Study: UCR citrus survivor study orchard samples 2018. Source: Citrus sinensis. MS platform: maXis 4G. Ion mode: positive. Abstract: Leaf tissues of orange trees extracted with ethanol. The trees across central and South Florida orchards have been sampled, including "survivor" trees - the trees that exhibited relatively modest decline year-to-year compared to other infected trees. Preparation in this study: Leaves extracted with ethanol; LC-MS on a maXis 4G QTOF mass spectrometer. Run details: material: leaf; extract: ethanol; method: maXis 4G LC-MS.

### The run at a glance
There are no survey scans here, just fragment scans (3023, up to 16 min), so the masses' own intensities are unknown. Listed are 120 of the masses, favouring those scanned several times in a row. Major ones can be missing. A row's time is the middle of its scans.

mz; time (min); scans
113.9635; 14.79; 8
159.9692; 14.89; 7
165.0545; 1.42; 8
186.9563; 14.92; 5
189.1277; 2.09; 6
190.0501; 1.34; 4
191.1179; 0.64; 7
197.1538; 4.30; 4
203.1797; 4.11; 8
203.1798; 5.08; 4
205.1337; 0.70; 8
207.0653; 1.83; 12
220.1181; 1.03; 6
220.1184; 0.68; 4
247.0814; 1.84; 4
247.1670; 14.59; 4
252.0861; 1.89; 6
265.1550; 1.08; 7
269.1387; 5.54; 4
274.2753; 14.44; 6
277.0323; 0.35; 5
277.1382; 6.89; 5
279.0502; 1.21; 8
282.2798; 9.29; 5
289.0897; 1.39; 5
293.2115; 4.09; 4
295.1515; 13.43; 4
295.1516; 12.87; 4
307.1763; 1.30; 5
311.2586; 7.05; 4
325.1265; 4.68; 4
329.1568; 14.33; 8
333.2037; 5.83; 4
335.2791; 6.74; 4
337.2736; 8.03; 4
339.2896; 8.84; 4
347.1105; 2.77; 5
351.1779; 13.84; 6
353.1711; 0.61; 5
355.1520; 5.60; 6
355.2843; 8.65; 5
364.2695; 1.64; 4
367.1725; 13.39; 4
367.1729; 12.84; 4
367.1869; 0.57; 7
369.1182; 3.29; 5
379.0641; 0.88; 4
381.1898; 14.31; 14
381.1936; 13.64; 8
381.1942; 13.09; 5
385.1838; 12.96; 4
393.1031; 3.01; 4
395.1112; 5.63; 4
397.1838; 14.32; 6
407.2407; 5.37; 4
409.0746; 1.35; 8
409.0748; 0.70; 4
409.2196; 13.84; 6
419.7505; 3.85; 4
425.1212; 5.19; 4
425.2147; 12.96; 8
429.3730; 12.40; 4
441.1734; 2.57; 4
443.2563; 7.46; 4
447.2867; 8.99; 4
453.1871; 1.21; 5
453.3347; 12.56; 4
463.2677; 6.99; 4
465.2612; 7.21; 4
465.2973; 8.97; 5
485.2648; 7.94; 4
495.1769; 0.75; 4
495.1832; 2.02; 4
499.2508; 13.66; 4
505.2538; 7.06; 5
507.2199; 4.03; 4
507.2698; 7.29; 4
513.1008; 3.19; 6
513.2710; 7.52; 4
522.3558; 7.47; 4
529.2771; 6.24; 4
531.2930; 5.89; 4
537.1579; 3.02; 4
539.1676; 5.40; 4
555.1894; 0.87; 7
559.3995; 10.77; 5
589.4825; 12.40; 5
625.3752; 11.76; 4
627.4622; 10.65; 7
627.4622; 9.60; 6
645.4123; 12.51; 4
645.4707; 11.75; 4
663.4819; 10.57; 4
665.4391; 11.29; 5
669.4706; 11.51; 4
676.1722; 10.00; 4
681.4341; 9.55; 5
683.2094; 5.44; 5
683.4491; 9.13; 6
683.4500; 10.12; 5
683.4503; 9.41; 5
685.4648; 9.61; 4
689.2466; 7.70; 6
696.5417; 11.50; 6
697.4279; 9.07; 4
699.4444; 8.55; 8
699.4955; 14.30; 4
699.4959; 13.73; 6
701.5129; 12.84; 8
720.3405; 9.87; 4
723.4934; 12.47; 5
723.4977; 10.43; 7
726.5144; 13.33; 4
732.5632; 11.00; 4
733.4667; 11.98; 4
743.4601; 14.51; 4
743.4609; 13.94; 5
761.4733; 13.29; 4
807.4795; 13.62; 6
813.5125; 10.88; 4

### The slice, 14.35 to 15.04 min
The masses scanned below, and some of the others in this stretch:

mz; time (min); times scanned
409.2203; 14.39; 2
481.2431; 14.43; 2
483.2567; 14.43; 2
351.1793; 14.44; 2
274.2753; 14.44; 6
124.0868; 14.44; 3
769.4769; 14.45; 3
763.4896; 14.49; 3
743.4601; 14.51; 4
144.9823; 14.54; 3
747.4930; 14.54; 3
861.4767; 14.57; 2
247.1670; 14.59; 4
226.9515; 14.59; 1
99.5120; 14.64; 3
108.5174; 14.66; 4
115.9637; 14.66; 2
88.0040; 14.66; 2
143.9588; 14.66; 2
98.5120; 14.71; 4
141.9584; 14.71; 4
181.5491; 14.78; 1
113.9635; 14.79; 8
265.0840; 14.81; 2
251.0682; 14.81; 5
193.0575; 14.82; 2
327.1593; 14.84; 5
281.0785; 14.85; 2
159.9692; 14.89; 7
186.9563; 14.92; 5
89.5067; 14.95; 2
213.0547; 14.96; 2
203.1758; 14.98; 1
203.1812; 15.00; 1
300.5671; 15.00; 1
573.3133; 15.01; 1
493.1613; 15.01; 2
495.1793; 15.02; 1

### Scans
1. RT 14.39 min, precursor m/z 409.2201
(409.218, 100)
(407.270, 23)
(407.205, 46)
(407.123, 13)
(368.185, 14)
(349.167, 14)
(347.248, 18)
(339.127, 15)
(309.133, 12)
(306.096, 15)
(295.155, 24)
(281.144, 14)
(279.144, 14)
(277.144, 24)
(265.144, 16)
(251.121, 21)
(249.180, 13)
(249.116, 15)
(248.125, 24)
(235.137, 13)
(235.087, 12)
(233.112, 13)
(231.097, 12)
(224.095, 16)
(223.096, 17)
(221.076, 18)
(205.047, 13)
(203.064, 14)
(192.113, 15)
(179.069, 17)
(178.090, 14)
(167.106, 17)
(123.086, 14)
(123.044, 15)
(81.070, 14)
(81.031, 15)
Fragments with one fitting formula: 123.044 C7H7O2+, 81.070 C6H9+. No formula scored well. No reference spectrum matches.

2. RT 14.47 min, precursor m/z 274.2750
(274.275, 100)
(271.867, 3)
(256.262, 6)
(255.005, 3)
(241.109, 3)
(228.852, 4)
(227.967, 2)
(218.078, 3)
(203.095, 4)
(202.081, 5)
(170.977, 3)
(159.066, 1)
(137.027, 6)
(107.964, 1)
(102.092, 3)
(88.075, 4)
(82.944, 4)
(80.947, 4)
Ion formula probably C16H36NO2+. This scan alone may not settle the call.

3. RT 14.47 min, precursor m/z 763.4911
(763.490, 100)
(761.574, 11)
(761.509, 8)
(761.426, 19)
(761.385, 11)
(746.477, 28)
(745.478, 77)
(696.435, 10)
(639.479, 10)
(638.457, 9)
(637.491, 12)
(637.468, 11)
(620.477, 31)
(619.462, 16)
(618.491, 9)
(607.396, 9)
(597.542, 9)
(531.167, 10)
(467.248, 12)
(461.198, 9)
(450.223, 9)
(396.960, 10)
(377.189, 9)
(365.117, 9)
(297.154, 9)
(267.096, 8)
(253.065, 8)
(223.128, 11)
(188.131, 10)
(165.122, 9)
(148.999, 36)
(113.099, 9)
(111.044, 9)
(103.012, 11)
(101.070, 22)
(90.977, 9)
Ion formula probably C48H68NaO6+.

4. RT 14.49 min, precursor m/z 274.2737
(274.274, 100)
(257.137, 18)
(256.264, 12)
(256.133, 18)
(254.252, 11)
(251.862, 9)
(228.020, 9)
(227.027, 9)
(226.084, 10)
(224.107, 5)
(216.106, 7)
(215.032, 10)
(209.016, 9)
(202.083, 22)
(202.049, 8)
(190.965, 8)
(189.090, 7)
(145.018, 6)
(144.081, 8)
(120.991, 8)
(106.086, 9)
Ion formula probably C16H36NO2+.

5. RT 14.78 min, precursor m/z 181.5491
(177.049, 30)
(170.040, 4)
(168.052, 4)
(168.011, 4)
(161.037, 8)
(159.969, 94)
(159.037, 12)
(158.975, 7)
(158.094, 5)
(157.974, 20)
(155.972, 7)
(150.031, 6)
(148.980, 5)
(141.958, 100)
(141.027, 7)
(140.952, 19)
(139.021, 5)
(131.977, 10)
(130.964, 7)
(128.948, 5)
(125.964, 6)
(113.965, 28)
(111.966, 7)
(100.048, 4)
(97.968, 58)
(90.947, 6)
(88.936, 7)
Likely inorganic or metal-containing ion. (p = 0.80)

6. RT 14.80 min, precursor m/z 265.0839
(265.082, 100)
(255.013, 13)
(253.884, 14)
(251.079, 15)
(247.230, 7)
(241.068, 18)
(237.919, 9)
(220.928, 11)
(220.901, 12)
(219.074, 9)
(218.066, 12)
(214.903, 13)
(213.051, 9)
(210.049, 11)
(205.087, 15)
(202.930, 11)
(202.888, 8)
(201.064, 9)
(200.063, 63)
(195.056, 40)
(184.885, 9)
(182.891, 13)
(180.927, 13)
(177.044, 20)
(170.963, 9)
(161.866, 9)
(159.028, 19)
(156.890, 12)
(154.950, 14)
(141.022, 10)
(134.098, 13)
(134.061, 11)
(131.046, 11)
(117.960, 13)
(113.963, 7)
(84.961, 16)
Ion formula C15H14NaO3+; adduct and structure open. This ion alone may not settle the call. Much of the strong signal is not assigned to this ion.

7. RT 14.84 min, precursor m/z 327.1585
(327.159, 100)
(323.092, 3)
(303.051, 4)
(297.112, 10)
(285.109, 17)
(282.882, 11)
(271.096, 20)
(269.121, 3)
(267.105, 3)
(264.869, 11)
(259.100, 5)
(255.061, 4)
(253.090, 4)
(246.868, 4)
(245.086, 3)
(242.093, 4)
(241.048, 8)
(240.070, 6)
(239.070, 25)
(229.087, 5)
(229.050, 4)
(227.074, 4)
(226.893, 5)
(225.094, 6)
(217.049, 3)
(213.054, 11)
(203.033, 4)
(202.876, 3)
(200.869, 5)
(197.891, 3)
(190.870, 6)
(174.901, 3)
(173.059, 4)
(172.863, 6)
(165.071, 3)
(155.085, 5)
C20H23O4+; most likely C20H22O4 as [M+H]+. No structure assigned.

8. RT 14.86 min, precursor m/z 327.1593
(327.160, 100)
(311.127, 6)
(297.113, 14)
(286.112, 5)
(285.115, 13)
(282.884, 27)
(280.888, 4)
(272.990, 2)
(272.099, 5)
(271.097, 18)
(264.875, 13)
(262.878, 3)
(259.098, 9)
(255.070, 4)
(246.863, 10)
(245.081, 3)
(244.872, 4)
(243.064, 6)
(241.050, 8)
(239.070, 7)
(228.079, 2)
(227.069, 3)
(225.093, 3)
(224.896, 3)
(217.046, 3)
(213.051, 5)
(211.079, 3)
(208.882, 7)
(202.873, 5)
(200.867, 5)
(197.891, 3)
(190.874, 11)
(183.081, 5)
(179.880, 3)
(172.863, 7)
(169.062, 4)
C20H23O4+; most likely C20H22O4 as [M+H]+. No structure assigned.

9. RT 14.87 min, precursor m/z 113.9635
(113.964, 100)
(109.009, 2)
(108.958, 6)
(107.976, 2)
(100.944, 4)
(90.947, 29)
Likely inorganic or metal-containing ion. (p = 0.80)

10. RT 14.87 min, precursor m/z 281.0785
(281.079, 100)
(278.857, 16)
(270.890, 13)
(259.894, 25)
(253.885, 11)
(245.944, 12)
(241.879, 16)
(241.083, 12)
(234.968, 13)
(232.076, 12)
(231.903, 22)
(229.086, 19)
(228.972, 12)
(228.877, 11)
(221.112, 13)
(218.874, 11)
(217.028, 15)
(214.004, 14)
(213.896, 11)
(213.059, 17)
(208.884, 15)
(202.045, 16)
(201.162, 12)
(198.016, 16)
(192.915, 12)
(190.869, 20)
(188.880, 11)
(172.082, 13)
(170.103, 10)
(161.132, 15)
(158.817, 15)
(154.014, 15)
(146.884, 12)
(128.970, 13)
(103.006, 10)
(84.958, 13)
Ion formula probably C15H14NaO4+. This scan alone may not settle the call. Much of the strong signal is not assigned to this ion.

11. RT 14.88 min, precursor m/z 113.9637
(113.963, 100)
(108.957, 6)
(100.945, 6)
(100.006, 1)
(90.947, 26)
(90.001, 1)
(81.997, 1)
Likely inorganic or metal-containing ion. (p = 0.80)

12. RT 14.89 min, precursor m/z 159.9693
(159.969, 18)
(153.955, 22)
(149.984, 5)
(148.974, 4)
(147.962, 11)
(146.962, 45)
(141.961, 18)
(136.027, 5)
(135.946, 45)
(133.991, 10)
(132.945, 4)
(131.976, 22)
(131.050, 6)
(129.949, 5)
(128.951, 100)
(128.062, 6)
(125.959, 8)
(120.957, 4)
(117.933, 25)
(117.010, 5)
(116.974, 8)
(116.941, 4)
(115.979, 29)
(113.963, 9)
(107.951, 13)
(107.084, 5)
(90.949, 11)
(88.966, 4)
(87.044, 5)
Likely inorganic or metal-containing ion. (p = 0.80)

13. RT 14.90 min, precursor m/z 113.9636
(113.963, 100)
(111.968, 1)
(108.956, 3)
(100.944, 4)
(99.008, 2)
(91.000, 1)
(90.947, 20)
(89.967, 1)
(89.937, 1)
Likely inorganic or metal-containing ion. (p = 0.80)

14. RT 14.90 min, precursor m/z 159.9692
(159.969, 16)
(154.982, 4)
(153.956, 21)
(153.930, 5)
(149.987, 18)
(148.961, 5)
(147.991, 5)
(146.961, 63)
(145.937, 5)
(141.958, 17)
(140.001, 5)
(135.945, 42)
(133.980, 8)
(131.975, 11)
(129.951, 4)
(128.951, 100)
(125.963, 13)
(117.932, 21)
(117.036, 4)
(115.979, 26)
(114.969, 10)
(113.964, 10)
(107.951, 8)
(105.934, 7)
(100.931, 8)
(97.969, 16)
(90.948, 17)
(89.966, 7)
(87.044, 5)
Likely inorganic or metal-containing ion. (p = 0.80)

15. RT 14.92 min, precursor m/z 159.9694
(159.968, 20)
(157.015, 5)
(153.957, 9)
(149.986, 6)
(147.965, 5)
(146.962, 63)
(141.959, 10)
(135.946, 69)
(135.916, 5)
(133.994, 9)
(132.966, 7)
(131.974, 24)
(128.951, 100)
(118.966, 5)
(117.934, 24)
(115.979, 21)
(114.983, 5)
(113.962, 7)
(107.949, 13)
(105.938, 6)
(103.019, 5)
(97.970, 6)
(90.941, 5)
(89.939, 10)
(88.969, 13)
Likely inorganic or metal-containing ion. (p = 0.80)

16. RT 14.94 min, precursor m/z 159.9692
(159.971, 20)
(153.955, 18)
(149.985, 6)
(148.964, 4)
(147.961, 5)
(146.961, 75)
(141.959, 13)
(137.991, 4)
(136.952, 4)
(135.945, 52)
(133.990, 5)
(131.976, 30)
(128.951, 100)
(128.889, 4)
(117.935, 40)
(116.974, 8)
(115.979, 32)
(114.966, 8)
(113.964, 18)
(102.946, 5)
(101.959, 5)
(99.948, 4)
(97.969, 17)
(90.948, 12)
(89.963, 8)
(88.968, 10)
Likely inorganic or metal-containing ion. (p = 0.80)

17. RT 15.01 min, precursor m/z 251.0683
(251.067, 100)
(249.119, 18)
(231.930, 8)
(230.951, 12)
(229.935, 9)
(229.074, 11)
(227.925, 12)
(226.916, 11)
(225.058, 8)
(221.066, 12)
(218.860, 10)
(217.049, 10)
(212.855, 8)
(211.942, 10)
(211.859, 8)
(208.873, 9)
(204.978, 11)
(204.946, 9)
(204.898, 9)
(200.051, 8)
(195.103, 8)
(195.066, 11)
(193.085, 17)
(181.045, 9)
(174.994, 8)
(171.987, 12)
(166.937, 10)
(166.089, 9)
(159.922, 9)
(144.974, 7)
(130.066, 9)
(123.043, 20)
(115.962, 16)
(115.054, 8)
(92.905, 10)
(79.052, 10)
Ion formula probably C14H12NaO3+. This ion alone may not settle the call. Much of the strong signal is not assigned to this ion.

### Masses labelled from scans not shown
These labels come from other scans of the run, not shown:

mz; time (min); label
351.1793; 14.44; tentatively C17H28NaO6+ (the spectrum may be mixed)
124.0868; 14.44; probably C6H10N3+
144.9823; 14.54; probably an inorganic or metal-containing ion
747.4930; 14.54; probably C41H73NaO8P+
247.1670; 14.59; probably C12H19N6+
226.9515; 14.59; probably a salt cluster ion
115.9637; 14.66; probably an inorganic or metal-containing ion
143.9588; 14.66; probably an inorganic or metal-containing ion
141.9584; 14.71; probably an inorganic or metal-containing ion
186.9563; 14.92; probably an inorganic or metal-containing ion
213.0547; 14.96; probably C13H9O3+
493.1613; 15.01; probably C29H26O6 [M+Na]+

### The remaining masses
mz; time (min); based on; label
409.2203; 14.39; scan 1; unknown
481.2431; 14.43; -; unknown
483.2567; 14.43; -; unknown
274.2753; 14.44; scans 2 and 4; tentatively C16H36NO2+
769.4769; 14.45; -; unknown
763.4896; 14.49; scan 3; tentatively C48H68NaO6+
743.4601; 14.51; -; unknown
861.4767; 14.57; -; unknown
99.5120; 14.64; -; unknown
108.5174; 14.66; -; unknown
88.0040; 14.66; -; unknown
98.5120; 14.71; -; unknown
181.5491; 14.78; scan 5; probably an inorganic or metal-containing ion
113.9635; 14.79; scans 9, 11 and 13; probably an inorganic or metal-containing ion
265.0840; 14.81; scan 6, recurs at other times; probably C15H14NaO3+ (the spectrum may be mixed) (perhaps background, or a peak's tail)
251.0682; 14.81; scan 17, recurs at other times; tentatively C14H12NaO3+ (the spectrum may be mixed) (perhaps background, or a peak's tail)
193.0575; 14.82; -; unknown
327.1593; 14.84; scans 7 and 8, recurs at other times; probably C20H22O4 [M+H]+ (perhaps background, or a peak's tail)
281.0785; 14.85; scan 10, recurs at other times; tentatively C15H14NaO4+ (the spectrum may be mixed) (perhaps background, or a peak's tail)
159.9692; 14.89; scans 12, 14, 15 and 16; probably an inorganic or metal-containing ion
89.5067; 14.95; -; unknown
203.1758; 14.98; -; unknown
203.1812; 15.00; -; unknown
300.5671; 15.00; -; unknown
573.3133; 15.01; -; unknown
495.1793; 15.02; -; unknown